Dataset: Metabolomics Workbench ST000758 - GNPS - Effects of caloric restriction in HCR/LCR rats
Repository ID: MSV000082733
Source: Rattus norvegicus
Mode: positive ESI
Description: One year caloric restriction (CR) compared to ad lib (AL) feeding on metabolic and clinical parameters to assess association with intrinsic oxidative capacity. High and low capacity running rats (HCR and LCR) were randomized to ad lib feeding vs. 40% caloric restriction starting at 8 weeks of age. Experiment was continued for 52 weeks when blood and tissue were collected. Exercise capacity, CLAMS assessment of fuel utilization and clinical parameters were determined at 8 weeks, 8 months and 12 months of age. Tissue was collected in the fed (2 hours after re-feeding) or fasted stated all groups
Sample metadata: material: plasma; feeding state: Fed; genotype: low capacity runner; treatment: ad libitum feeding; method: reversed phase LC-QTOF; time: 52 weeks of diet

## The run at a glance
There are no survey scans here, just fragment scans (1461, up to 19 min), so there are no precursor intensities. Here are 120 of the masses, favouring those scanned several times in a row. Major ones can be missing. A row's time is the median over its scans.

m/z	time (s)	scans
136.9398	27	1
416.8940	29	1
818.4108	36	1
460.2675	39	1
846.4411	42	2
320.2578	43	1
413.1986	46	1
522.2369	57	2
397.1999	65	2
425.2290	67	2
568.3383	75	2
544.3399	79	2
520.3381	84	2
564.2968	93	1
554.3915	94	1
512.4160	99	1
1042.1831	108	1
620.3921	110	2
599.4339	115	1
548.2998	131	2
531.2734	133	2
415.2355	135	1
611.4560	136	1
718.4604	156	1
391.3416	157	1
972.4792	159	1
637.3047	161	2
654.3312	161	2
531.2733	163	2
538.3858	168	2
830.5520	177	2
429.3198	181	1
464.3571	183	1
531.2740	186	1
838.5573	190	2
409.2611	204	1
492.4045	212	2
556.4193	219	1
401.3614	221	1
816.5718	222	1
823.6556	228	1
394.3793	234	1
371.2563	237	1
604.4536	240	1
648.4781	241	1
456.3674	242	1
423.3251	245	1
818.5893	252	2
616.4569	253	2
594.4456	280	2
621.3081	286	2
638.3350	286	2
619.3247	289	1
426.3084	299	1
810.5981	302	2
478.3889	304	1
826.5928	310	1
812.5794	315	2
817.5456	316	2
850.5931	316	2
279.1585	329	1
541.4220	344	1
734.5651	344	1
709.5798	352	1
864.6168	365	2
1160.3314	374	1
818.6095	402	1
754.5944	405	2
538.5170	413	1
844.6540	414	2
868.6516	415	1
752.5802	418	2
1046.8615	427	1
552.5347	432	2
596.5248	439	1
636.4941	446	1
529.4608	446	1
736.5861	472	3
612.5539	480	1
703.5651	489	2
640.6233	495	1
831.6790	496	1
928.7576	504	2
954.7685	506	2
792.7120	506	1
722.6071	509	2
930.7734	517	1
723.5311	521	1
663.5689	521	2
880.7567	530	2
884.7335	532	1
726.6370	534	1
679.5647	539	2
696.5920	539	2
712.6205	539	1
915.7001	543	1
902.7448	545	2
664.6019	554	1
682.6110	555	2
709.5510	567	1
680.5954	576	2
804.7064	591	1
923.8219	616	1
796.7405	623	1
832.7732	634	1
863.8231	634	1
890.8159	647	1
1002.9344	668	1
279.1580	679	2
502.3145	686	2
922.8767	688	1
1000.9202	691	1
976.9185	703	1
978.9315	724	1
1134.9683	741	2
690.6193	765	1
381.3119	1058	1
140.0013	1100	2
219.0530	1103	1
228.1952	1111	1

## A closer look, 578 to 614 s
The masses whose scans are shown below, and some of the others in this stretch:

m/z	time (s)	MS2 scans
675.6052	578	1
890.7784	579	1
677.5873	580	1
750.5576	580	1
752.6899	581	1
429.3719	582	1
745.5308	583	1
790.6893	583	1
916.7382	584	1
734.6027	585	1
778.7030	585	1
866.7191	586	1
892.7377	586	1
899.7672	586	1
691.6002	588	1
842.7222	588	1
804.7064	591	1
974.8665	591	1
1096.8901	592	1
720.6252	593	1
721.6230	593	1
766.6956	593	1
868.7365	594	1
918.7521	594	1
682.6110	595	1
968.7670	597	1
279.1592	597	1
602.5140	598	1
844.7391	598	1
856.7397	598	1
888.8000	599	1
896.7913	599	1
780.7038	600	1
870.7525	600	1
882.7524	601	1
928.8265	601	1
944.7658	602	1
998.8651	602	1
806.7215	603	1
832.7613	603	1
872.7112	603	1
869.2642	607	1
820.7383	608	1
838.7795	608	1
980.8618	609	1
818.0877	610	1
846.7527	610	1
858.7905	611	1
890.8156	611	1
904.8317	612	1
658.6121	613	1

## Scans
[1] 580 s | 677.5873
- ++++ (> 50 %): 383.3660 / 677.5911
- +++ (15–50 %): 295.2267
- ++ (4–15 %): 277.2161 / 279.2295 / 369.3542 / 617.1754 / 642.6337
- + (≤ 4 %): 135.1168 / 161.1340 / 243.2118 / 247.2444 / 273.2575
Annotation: Likely formula C46H76O3 ([M+H]+, ion C46H77O3+). (p = 0.97).
Structure candidates for C46H76O3 [M+H]+, most likely first: CCCCCc1oc(CCCCCCC(=O)OC2CCC3(C)C(=CCC4C3CCC3(C)C(C(C)CCCCC(C)C)CCC43)C2)c(C)c1C (in silico) 0.07; CCCCCC(=O)C=CC=CCCCCCCCC(=O)OC1CCC2(C)C(=CCC3C2CCC2(C)C(C(C)CCCCC(C)C)CCC32)C1 (in silico) 0.03; not listed 0.90
Peak assignments: m/z 677.5911 C46H77O3+ precursor; m/z 383.3660 C28H47+; m/z 369.3542 C27H45+; m/z 295.2267 C18H31O3+; m/z 277.2161 C18H29O2+

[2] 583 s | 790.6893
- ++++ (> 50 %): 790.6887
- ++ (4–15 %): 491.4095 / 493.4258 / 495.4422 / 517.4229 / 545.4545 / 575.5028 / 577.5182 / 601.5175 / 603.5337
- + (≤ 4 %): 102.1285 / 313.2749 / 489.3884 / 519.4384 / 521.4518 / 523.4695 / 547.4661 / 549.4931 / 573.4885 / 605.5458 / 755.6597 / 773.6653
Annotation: [M+NH4]+ of TG 46:3, C49H88O6 (rule-based lipid annotation).
Peak assignments: m/z 790.6887 C49H92NO6+ precursor; m/z 773.6653 C49H89O6+ (NH3 lost); m/z 755.6597 C49H87O5+ (H2O + NH3 lost); m/z 603.5337 C39H71O4+ (C10H21NO2 lost); m/z 601.5175 C39H69O4+ (C10H23NO2 lost); m/z 577.5182 C37H69O4+; m/z 575.5028 C37H67O4+; m/z 573.4885 C37H65O4+; m/z 545.4545 C35H61O4+; m/z 495.4422 C31H59O4+; m/z 493.4258 C31H57O4+; m/z 491.4095 C31H55O4+; m/z 313.2749 C19H37O3+; m/z 102.1285 C6H16N+

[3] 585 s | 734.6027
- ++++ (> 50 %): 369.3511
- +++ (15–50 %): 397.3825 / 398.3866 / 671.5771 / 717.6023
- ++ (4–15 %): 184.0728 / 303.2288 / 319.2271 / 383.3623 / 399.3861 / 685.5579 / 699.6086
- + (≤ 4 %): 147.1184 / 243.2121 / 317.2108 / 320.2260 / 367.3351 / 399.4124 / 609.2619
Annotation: Ion formula probably C48H80NO4+. (p = 0.68).
Structure candidates for C48H76O4 [M+NH4]+, most likely first: COC(=O)CCCC=CCC=CCC=CCC=CCCCCC(=O)OC1CCC2(C)C(=CCC3C2CCC2(C)C(C(C)CCCC(C)C)CCC32)C1 (in silico) 0.16; not listed 0.84
Peak assignments: m/z 685.5579 C47H73O3+; m/z 671.5771 C47H75O2+ (CH5NO2 lost); m/z 399.3861 C25H51O3+; m/z 397.3825 C29H49+; m/z 369.3511 C27H45+; m/z 319.2271 C20H31O3+

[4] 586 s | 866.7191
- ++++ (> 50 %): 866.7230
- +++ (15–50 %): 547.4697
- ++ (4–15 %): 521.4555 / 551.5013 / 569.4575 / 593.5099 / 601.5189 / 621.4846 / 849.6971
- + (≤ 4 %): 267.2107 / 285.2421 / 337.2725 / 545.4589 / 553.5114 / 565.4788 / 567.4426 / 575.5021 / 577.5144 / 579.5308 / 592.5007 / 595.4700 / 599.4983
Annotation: [M+NH4]+ of TG 52:7, C55H92O6 (rule-based lipid annotation). Only the total of carbons and double bonds is known.
Peak assignments: m/z 866.7230 C55H96NO6+ precursor; m/z 849.6971 C55H93O6+ (NH3 lost); m/z 601.5189 C39H69O4+; m/z 595.4700 C39H63O4+; m/z 575.5021 C37H67O4+; m/z 569.4575 C37H61O4+; m/z 567.4426 C37H59O4+; m/z 551.5013 C35H67O4+; m/z 545.4589 C35H61O4+; m/z 521.4555 C33H61O4+; m/z 337.2725 C21H37O3+; m/z 285.2421 C17H33O3+; m/z 267.2107 C20H27+

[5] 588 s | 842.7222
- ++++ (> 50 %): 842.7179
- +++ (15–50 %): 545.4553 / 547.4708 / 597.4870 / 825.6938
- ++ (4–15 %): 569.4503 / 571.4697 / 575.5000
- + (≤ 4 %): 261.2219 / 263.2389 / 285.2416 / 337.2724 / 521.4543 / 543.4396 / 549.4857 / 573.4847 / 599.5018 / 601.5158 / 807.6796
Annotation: Lipid: TG 50:5 (C53H92O6, [M+NH4]+).
Peak assignments: m/z 842.7179 C53H96NO6+ precursor; m/z 825.6938 C53H93O6+ (NH3 lost); m/z 599.5018 C39H67O4+; m/z 597.4870 C39H65O4+; m/z 549.4857 C35H65O4+; m/z 547.4708 C35H63O4+; m/z 545.4553 C35H61O4+; m/z 543.4396 C35H59O4+; m/z 261.2219 C18H29O+

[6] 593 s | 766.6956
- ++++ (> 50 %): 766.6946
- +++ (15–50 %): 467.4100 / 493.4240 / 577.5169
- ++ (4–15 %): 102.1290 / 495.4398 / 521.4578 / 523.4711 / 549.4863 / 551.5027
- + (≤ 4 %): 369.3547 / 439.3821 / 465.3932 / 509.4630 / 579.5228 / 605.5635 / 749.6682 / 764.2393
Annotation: Composition C47H92NO6+; not identified further. (p = 1.00).
Peak assignments: m/z 766.6946 C47H92NO6+ precursor; m/z 577.5169 C37H69O4+ (C10H23NO2 lost); m/z 551.5027 C35H67O4+; m/z 549.4863 C35H65O4+; m/z 523.4711 C33H63O4+; m/z 521.4578 C33H61O4+; m/z 495.4398 C31H59O4+; m/z 493.4240 C31H57O4+; m/z 467.4100 C29H55O4+; m/z 465.3932 C29H53O4+; m/z 439.3821 C27H51O4+; m/z 369.3547 C27H45+

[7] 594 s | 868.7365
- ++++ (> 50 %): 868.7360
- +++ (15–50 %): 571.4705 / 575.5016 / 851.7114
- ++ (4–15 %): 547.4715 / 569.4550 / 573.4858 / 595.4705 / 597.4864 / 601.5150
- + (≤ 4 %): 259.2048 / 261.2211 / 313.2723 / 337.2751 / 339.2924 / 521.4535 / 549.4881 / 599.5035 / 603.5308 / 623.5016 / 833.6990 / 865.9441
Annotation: triacylglycerol; TG 52:6; C55H94O6; [M+NH4]+. Only the total of carbons and double bonds is known.
Peak assignments: m/z 868.7360 C55H98NO6+ precursor; m/z 851.7114 C55H95O6+ (NH3 lost); m/z 833.6990 C55H93O5+ (H2O + NH3 lost); m/z 623.5016 C41H67O4+; m/z 599.5035 C39H67O4+; m/z 597.4864 C39H65O4+; m/z 595.4705 C39H63O4+; m/z 575.5016 C37H67O4+; m/z 573.4858 C37H65O4+; m/z 571.4705 C37H63O4+; m/z 569.4550 C37H61O4+; m/z 549.4881 C35H65O4+; m/z 547.4715 C35H63O4+; m/z 337.2751 C21H37O3+; m/z 261.2211 C18H29O+; m/z 259.2048 C18H27O+

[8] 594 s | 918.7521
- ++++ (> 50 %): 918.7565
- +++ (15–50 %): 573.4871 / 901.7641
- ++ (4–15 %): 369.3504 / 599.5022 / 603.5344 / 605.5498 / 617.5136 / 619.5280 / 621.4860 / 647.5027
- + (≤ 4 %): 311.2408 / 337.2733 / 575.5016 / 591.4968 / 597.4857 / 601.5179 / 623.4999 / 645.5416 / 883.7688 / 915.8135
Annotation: triacylglycerol; TG 56:9; C59H96O6; [M+NH4]+. Sum composition; the individual chains are not resolved.
Peak assignments: m/z 918.7565 C59H100NO6+ precursor; m/z 647.5027 C43H67O4+; m/z 621.4860 C41H65O4+; m/z 619.5280 C39H71O5+; m/z 617.5136 C39H69O5+; m/z 605.5498 C39H73O4+; m/z 603.5344 C39H71O4+; m/z 601.5179 C39H69O4+; m/z 599.5022 C39H67O4+; m/z 597.4857 C39H65O4+; m/z 591.4968 C37H67O5+; m/z 573.4871 C37H65O4+; m/z 369.3504 C27H45+; m/z 337.2733 C21H37O3+

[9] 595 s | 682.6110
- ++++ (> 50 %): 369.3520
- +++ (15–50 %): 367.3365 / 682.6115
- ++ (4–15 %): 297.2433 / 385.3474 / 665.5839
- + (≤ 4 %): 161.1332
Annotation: [M+NH4]+ of CE 18:2;O, C45H76O3. (p = 0.94).
Peak assignments: m/z 682.6115 C45H80NO3+ precursor; m/z 385.3474 C27H45O+; m/z 369.3520 C27H45+; m/z 367.3365 C27H43+; m/z 297.2433 C18H33O3+

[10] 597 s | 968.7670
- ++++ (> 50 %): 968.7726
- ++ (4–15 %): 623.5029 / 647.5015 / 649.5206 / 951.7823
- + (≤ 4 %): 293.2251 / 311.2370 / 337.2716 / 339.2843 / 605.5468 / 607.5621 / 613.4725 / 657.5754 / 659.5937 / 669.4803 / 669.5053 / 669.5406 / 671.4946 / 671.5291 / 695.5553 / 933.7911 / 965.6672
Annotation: Level 3: TG 60:12 | C63H98O6 | [M+NH4]+.
Peak assignments: m/z 968.7726 C63H102NO6+ precursor; m/z 669.4803 C44H63NO4+•; m/z 649.5206 C43H69O4+; m/z 647.5015 C43H67O4+; m/z 623.5029 C41H67O4+; m/z 311.2370 C22H31O+

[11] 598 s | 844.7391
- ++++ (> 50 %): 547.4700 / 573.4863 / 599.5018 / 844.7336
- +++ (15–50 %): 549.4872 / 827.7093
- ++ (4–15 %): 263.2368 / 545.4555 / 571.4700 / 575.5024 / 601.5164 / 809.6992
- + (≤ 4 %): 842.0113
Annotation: Level 3: TG 50:4 | C53H94O6 | [M+NH4]+.
Peak assignments: m/z 844.7336 C53H98NO6+ precursor; m/z 827.7093 C53H95O6+ (NH3 lost); m/z 809.6992 C53H93O5+ (H2O + NH3 lost); m/z 599.5018 C39H67O4+; m/z 575.5024 C37H67O4+; m/z 573.4863 C37H65O4+; m/z 571.4700 C37H63O4+; m/z 549.4872 C35H65O4+; m/z 547.4700 C35H63O4+; m/z 545.4555 C35H61O4+; m/z 263.2368 C18H31O+

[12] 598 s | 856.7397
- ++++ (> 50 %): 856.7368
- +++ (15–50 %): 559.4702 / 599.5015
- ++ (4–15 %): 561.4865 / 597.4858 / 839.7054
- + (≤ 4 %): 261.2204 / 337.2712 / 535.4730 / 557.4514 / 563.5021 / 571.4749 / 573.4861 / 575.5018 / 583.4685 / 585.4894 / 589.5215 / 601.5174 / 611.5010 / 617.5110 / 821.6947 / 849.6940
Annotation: Composition C54H98NO6+; not identified further. (p = 1.00). Likely class: Glycerolipids.
Peak assignments: m/z 856.7368 C54H98NO6+ precursor; m/z 611.5010 C40H67O4+; m/z 601.5174 C39H69O4+; m/z 599.5015 C39H67O4+; m/z 597.4858 C39H65O4+; m/z 589.5215 C38H69O4+; m/z 585.4894 C38H65O4+; m/z 575.5018 C37H67O4+; m/z 573.4861 C37H65O4+; m/z 571.4749 C37H63O4+; m/z 563.5021 C36H67O4+; m/z 561.4865 C36H65O4+; m/z 559.4702 C36H63O4+; m/z 535.4730 C34H63O4+; m/z 261.2204 C18H29O+

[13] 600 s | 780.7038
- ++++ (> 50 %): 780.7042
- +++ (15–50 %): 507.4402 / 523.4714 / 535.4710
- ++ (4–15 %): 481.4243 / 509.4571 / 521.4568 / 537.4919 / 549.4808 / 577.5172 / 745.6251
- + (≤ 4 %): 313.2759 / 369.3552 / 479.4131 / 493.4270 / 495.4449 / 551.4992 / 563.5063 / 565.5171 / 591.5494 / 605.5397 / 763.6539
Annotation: Lipid: TG 45:1 (C48H90O6, [M+NH4]+). Only the total of carbons and double bonds is known.
Peak assignments: m/z 780.7042 C48H94NO6+ precursor; m/z 577.5172 C37H69O4+; m/z 565.5171 C36H69O4+; m/z 563.5063 C36H67O4+; m/z 537.4919 C34H65O4+; m/z 535.4710 C34H63O4+; m/z 523.4714 C33H63O4+; m/z 521.4568 C33H61O4+; m/z 509.4571 C32H61O4+; m/z 507.4402 C32H59O4+; m/z 495.4449 C31H59O4+; m/z 493.4270 C31H57O4+; m/z 481.4243 C30H57O4+; m/z 479.4131 C30H55O4+; m/z 313.2759 C19H37O3+

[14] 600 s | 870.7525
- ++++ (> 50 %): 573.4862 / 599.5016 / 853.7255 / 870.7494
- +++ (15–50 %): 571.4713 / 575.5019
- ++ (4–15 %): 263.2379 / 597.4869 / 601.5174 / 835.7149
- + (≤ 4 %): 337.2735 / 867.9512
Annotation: Lipid: TG 52:5 (C55H96O6, [M+NH4]+).
Peak assignments: m/z 870.7494 C55H100NO6+ precursor; m/z 853.7255 C55H97O6+ (NH3 lost); m/z 835.7149 C55H95O5+ (H2O + NH3 lost); m/z 601.5174 C39H69O4+; m/z 599.5016 C39H67O4+; m/z 597.4869 C39H65O4+; m/z 575.5019 C37H67O4+; m/z 573.4862 C37H65O4+; m/z 571.4713 C37H63O4+; m/z 263.2379 C18H31O+

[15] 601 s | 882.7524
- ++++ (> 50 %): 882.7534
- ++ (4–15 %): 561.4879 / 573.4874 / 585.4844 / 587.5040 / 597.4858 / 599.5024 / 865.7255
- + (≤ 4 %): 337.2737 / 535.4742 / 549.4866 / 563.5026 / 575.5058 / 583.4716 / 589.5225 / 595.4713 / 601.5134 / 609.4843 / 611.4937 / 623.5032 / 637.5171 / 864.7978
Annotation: Level 3: TG 53:6 | C56H96O6 | [M+NH4]+. Only the total of carbons and double bonds is known.
Peak assignments: m/z 882.7534 C56H100NO6+ precursor; m/z 865.7255 C56H97O6+ (NH3 lost); m/z 637.5171 C42H69O4+; m/z 623.5032 C41H67O4+; m/z 611.4937 C39H65NO4+•; m/z 599.5024 C39H67O4+; m/z 597.4858 C39H65O4+; m/z 595.4713 C39H63O4+; m/z 589.5225 C38H69O4+; m/z 587.5040 C38H67O4+; m/z 583.4716 C38H63O4+; m/z 575.5058 C37H67O4+; m/z 573.4874 C37H65O4+; m/z 563.5026 C36H67O4+; m/z 561.4879 C36H65O4+; m/z 549.4866 C35H65O4+; m/z 535.4742 C34H63O4+; m/z 337.2737 C21H37O3+

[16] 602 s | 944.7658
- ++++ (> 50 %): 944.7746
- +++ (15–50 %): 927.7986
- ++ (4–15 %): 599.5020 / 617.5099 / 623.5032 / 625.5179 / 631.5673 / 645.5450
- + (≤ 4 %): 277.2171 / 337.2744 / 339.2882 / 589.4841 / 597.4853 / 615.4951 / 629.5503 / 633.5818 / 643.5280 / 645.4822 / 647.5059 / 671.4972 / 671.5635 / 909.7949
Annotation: triacylglycerol; TG 58:10; C61H98O6; [M+NH4]+.
Peak assignments: m/z 944.7746 C61H102NO6+ precursor; m/z 671.5635 C43H75O5+; m/z 647.5059 C43H67O4+; m/z 645.5450 C41H73O5+; m/z 643.5280 C41H71O5+; m/z 633.5818 C41H77O4+; m/z 631.5673 C41H75O4+; m/z 629.5503 C41H73O4+; m/z 625.5179 C41H69O4+; m/z 623.5032 C41H67O4+; m/z 599.5020 C39H67O4+; m/z 589.4841 C37H65O5+; m/z 339.2882 C21H39O3+; m/z 337.2744 C21H37O3+; m/z 277.2171 C18H29O2+

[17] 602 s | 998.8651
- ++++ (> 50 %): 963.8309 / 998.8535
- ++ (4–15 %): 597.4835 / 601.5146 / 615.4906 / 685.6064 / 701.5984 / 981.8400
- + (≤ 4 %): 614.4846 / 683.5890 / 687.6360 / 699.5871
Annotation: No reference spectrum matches. No confident formula. Losses from the precursor: NH3 to 981.8400, H2O + NH3 to 963.8309.

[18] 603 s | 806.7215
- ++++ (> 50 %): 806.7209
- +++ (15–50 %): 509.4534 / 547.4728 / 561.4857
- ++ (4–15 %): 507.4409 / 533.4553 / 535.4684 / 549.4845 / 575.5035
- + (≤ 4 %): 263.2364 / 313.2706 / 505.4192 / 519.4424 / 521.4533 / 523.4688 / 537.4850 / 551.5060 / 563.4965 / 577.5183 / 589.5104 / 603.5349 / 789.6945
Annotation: Level 3: TG 47:2 | C50H92O6 | [M+NH4]+.
Peak assignments: m/z 806.7209 C50H96NO6+ precursor; m/z 789.6945 C50H93O6+ (NH3 lost); m/z 577.5183 C37H69O4+; m/z 575.5035 C37H67O4+; m/z 561.4857 C36H65O4+; m/z 547.4728 C35H63O4+; m/z 533.4553 C34H61O4+; m/z 519.4424 C33H59O4+; m/z 507.4409 C32H59O4+

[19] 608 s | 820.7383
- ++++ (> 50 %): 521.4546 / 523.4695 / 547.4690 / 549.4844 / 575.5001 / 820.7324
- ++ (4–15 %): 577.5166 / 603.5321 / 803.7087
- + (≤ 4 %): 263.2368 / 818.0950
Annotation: Lipid: TG 48:2 (C51H94O6, [M+NH4]+).
Peak assignments: m/z 820.7324 C51H98NO6+ precursor; m/z 521.4546 C33H61O4+

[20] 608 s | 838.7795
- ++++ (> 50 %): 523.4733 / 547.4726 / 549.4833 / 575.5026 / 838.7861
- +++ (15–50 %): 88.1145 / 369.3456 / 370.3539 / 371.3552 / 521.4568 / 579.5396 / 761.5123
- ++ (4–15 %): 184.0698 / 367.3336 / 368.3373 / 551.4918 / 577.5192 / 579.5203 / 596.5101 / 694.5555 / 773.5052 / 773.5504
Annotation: Ion formula probably C52H104NO6+.

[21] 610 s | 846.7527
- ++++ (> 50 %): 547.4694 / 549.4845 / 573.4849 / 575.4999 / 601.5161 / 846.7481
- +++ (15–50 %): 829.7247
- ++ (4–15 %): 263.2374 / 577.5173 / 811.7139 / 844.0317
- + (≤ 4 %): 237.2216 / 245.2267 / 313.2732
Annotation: Level 3: TG 50:3 | C53H96O6 | [M+NH4]+.
Peak assignments: m/z 846.7481 C53H100NO6+ precursor; m/z 577.5173 C37H69O4+; m/z 263.2374 C18H31O+

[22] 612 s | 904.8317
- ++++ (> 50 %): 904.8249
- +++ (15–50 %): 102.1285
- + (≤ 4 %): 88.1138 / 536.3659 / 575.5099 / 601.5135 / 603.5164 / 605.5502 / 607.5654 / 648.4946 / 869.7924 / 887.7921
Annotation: Composition C57H110NO6+; not identified further. (p = 0.90).
Peak assignments: m/z 904.8249 C57H110NO6+ precursor; m/z 607.5654 C39H75O4+; m/z 605.5502 C39H73O4+

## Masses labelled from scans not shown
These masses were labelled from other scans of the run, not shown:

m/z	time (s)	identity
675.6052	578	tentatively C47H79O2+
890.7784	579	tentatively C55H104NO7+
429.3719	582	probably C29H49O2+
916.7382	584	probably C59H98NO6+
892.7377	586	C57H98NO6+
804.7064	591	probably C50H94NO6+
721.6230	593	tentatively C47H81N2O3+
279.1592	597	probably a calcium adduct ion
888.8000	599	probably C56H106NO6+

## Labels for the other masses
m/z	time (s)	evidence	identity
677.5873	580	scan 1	probably C46H76O3 [M+H]+
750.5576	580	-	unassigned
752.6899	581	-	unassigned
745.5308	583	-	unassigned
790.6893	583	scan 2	TG 46:3, C49H88O6 [M+NH4]+
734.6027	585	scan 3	tentatively C48H80NO4+
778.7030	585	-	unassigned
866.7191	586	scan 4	TG 52:7, C55H92O6 [M+NH4]+
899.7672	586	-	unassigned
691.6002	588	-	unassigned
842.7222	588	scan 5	TG 50:5, C53H92O6 [M+NH4]+
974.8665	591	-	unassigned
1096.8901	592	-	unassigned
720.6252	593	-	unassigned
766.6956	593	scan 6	C47H92NO6+
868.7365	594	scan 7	TG 52:6, C55H94O6 [M+NH4]+
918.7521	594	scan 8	TG 56:9, C59H96O6 [M+NH4]+
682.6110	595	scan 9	CE 18:2;O, C45H76O3 [M+NH4]+
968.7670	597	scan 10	TG 60:12, C63H98O6 [M+NH4]+
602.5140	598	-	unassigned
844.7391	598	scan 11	TG 50:4, C53H94O6 [M+NH4]+
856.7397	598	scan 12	C54H98NO6+
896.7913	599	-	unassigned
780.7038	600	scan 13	TG 45:1, C48H90O6 [M+NH4]+
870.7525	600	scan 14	TG 52:5, C55H96O6 [M+NH4]+
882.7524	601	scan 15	TG 53:6, C56H96O6 [M+NH4]+
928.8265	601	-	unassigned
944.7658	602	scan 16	TG 58:10, C61H98O6 [M+NH4]+
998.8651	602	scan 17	unassigned
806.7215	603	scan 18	TG 47:2, C50H92O6 [M+NH4]+
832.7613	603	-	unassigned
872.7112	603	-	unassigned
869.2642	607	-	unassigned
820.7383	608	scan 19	TG 48:2, C51H94O6 [M+NH4]+
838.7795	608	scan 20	tentatively C52H104NO6+
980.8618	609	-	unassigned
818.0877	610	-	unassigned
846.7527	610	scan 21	TG 50:3, C53H96O6 [M+NH4]+
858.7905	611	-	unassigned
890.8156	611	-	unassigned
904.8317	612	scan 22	C57H110NO6+
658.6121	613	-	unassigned